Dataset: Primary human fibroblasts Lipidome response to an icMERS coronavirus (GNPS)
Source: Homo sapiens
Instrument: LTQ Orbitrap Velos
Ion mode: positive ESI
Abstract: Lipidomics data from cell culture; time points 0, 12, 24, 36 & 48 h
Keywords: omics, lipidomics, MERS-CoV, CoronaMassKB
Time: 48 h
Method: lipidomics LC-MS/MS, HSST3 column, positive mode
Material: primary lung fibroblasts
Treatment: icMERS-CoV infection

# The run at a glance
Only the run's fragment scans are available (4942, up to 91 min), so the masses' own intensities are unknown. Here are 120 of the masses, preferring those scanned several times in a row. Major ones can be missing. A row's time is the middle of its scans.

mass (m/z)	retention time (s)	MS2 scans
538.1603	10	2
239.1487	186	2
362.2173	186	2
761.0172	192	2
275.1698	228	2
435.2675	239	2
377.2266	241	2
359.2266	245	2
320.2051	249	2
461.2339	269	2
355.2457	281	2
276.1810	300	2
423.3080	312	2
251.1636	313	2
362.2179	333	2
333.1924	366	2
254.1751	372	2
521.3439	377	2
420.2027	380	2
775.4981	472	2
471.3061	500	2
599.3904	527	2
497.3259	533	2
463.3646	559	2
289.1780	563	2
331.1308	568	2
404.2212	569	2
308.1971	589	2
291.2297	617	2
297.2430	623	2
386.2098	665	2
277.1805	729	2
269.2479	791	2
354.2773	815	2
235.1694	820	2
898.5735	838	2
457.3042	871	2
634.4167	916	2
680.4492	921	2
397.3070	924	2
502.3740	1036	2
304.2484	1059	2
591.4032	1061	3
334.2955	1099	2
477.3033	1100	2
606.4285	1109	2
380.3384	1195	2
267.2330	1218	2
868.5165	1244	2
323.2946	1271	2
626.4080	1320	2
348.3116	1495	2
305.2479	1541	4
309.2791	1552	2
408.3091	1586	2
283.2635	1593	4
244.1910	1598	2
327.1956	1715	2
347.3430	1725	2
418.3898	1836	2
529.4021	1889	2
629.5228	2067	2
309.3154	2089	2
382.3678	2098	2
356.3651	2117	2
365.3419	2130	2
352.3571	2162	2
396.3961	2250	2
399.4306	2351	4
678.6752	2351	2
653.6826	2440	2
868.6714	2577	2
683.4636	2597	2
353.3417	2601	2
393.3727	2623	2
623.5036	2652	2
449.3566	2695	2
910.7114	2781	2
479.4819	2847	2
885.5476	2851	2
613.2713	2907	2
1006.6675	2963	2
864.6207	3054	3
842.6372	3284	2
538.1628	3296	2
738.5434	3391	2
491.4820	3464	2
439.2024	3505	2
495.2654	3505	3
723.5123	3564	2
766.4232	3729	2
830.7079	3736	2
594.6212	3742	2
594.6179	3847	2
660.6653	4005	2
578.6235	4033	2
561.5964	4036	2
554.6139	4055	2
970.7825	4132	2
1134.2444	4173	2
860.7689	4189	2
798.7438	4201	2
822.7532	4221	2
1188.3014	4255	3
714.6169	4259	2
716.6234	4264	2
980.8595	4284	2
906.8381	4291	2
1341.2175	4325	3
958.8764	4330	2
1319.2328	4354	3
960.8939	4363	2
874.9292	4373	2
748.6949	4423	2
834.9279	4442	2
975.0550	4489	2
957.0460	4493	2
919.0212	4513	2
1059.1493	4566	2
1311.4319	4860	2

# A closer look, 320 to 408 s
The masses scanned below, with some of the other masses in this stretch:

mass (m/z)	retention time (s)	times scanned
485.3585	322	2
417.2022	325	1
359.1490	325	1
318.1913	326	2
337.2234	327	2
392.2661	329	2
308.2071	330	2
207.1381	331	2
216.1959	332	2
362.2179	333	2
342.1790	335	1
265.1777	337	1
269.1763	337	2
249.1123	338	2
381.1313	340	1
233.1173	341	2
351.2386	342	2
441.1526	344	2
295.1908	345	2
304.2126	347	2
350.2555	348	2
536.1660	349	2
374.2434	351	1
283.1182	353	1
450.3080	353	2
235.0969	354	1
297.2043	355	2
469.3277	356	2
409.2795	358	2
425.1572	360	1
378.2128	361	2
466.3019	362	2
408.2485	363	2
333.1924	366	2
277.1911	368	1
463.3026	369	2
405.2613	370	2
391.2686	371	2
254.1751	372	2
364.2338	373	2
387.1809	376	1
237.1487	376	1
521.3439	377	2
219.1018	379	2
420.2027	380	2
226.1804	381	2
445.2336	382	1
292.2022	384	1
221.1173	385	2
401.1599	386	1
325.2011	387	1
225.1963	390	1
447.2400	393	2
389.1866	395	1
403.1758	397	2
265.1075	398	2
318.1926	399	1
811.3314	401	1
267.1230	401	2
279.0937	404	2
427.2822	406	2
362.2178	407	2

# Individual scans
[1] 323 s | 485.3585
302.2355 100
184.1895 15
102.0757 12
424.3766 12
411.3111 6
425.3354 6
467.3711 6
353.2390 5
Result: The ion is C26H49N2O6+. This scan alone may not settle the call.

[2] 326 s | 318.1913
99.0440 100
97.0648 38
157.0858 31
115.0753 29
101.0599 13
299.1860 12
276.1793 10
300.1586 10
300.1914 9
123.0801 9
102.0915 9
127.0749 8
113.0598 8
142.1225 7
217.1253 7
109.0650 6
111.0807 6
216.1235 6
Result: Mass differences fit C2H2O to 276.1793. Ranked ion formulas (unconfirmed): C15H28NO6+ 0.50. Under C15H28NO6+: fragments: 276.1793 C13H26NO5+, 216.1235 C10H18NO4+, 157.0858 C8H13O3+, 142.1225 C8H16NO+, 127.0749 C7H11O2+, 123.0801 C8H11O+, 115.0753 C6H11O2+, 113.0598 C6H9O2+, 111.0807 C7H11O+, 109.0650 C7H9O+, 102.0915 C5H12NO+, 101.0599 C5H9O2+, 99.0440 C5H7O2+, 97.0648 C6H9O+.

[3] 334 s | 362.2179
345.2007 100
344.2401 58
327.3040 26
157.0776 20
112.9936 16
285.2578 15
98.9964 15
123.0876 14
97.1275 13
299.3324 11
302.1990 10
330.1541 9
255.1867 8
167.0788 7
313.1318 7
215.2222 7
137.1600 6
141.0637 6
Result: Best ion formula, uncertain: C17H32NO7+. This scan alone may not settle the call. Much of the strong signal is not assigned to this ion.

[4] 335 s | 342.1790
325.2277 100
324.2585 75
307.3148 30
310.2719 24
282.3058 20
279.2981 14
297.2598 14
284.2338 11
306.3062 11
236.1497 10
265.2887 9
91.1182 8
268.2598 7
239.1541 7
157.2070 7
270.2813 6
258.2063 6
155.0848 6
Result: Fragments with one fitting formula: 155.0848 C12H11+.

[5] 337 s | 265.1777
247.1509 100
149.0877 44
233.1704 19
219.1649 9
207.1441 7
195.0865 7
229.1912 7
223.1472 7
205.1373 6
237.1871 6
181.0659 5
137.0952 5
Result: Best ion formula, uncertain: C16H25O3+. This scan alone may not settle the call. Much of the strong signal is not assigned to this ion.

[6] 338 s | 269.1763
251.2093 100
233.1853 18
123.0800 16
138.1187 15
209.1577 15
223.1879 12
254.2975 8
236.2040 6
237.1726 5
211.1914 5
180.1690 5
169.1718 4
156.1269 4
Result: The ion is C15H25O4+. This scan alone may not settle the call. Much of the strong signal is not assigned to this ion.

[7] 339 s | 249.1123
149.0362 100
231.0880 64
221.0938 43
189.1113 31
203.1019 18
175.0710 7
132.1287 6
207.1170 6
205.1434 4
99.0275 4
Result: The ion is C14H17O4+. This scan alone may not settle the call. Much of the strong signal is not assigned to this ion.

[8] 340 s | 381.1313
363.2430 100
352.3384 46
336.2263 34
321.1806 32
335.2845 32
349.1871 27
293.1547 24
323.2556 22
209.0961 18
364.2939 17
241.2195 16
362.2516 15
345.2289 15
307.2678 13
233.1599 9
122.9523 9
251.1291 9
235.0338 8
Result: Best ion formula, uncertain: C20H22NaO6+. Much of the strong signal is not assigned to this ion.

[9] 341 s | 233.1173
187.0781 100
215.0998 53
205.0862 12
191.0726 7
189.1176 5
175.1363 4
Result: The ion is C14H17O3+. This scan alone may not settle the call. Much of the strong signal is not assigned to this ion.

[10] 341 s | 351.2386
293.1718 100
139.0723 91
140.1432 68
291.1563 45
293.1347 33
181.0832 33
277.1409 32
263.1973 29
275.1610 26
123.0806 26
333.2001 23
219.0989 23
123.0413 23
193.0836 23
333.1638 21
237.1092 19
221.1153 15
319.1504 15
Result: Fragments with one fitting formula: 140.1432 C9H18N+.

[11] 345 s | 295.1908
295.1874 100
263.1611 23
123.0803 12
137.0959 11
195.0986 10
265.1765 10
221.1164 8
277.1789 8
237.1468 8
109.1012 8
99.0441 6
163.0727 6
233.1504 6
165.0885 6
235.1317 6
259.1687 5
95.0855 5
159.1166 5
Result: Mass differences fit H2O to 277.1789, 2 H2O to 259.1687. Fragments with one fitting formula: 159.1166 C12H15+, 109.1012 C8H13+, 95.0855 C7H11+.

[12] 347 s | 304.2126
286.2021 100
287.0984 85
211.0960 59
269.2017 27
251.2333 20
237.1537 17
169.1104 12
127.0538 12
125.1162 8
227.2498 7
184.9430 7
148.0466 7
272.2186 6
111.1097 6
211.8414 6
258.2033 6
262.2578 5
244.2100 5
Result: Mass differences fit H2O to 286.2021.

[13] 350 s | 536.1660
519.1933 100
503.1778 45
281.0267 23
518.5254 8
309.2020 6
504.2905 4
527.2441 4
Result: Likely siloxane background ion. This scan alone may not settle the call.

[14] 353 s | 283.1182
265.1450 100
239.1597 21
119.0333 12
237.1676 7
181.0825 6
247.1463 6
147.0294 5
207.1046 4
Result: Best ion formula, uncertain: C14H19O6+. This scan alone may not settle the call. Much of the strong signal is not assigned to this ion.

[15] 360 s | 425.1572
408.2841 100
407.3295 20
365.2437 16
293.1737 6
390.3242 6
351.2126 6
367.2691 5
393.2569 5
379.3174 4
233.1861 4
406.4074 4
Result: Best ion formula, uncertain: C22H26NaO7+. Much of the strong signal is not assigned to this ion.

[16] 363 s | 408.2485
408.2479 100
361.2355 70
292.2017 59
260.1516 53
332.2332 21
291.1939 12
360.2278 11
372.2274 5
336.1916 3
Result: Ranked ion formulas (unconfirmed): C21H34N3O5+ 0.45.

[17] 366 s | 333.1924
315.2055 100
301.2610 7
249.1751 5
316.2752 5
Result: The ion is C17H25N4O3+. This scan alone may not settle the call. Much of the strong signal is not assigned to this ion.

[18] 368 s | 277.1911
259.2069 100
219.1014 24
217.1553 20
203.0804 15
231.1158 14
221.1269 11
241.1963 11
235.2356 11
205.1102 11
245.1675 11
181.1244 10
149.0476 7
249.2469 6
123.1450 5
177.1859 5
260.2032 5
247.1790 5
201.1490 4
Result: Best ion formula, uncertain: C16H25N2O2+. This scan alone may not settle the call. Much of the strong signal is not assigned to this ion.

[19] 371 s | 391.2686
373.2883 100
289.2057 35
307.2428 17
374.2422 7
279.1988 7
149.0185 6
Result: The ion is C21H35N4O3+. This scan alone may not settle the call. Much of the strong signal is not assigned to this ion.

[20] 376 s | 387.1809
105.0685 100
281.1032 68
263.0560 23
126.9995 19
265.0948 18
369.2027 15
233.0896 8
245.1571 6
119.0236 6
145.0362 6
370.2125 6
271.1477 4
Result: Best ion formula, uncertain: C22H27O6+. This scan alone may not settle the call.

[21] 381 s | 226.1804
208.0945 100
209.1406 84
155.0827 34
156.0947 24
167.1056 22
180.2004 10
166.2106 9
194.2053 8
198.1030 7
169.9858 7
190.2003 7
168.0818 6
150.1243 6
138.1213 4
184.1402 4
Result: Best ion formula, uncertain: C13H24NO2+. Much of the strong signal is not assigned to this ion.

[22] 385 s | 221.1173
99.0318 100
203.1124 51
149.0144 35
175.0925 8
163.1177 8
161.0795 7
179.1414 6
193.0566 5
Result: The ion is C13H17O3+. This scan alone may not settle the call. Much of the strong signal is not assigned to this ion.

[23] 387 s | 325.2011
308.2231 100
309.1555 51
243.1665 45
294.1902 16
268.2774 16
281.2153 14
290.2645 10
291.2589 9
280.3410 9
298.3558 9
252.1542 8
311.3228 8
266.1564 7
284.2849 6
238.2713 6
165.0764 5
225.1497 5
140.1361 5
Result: Best ion formula, uncertain: C18H29O5+. This scan alone may not settle the call. Much of the strong signal is not assigned to this ion.

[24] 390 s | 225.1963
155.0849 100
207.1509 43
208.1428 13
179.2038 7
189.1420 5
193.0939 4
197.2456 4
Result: Best ion formula, uncertain: C13H25N2O+. This scan alone may not settle the call. Much of the strong signal is not assigned to this ion.

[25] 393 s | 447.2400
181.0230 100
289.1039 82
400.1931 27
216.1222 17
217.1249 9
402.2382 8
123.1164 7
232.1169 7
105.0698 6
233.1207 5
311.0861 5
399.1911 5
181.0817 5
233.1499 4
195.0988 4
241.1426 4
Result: Fragments with one fitting formula: 123.1164 C9H15+, 105.0698 C8H9+.

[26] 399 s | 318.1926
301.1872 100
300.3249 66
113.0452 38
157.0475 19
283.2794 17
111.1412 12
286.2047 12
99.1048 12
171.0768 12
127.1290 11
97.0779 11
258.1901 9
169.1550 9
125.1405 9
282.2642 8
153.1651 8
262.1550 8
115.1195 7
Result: Best ion formula, uncertain: C15H28NO6+. This scan alone may not settle the call.

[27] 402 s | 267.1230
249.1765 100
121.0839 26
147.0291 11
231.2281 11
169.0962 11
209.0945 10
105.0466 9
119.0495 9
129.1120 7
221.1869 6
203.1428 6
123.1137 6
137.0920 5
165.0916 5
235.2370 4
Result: Best ion formula, uncertain: C14H19O5+. This scan alone may not settle the call. Much of the strong signal is not assigned to this ion.

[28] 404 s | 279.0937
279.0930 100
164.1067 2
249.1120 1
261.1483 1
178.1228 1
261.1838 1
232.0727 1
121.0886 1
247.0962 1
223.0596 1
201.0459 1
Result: Best ion formula, uncertain: C18H16OP+. This scan alone may not settle the call.

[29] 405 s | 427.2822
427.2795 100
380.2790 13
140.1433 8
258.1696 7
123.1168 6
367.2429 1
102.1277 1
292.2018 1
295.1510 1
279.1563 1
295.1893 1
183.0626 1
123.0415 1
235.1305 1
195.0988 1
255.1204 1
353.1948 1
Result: Fragments with one fitting formula: 140.1433 C9H18N+, 123.1168 C9H15+, 102.1277 C6H16N+.

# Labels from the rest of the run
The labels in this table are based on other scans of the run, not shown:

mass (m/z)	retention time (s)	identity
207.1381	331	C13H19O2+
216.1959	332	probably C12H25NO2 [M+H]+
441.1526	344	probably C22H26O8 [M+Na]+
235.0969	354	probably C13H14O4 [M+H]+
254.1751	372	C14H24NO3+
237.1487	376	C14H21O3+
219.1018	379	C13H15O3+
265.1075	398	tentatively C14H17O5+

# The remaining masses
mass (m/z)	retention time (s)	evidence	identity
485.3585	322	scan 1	probably C26H49N2O6+
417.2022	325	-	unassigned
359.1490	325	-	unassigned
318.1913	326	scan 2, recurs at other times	unassigned (perhaps background, or a peak's tail)
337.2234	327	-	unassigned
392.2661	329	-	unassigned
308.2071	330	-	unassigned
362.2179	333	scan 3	tentatively C17H32NO7+ (the spectrum may be mixed)
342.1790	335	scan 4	unassigned
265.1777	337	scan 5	tentatively C16H25O3+ (the spectrum may be mixed)
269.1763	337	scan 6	probably C15H25O4+ (the spectrum may be mixed)
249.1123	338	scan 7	probably C14H17O4+ (the spectrum may be mixed)
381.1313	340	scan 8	tentatively C20H22NaO6+ (the spectrum may be mixed)
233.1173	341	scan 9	probably C14H17O3+ (the spectrum may be mixed)
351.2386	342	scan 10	unassigned
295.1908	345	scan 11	unassigned
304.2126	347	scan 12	unassigned
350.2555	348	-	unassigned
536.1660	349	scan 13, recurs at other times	probably a siloxane background ion (perhaps background, or a peak's tail)
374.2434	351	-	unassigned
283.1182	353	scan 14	tentatively C14H19O6+ (the spectrum may be mixed)
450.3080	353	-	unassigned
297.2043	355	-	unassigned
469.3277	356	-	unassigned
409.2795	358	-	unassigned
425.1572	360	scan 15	tentatively C22H26NaO7+ (the spectrum may be mixed)
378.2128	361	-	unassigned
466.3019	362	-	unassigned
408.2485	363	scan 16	unassigned
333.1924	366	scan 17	probably C17H25N4O3+ (the spectrum may be mixed)
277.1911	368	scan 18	tentatively C16H25N2O2+ (the spectrum may be mixed)
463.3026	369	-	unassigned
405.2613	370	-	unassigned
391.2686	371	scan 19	probably C21H35N4O3+ (the spectrum may be mixed)
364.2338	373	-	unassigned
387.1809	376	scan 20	tentatively C22H27O6+
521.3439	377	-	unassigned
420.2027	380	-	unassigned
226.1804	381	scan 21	tentatively C13H24NO2+ (the spectrum may be mixed)
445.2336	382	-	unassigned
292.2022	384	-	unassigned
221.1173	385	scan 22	probably C13H17O3+ (the spectrum may be mixed)
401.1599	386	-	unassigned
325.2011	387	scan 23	tentatively C18H29O5+ (the spectrum may be mixed)
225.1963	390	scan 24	tentatively C13H25N2O+ (the spectrum may be mixed)
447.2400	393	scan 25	unassigned
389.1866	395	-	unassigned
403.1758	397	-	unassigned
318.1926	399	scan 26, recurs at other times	tentatively C15H28NO6+ (perhaps background, or a peak's tail)
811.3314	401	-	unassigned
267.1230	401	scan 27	tentatively C14H19O5+ (the spectrum may be mixed)
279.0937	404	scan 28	tentatively C18H16OP+
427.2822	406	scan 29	unassigned
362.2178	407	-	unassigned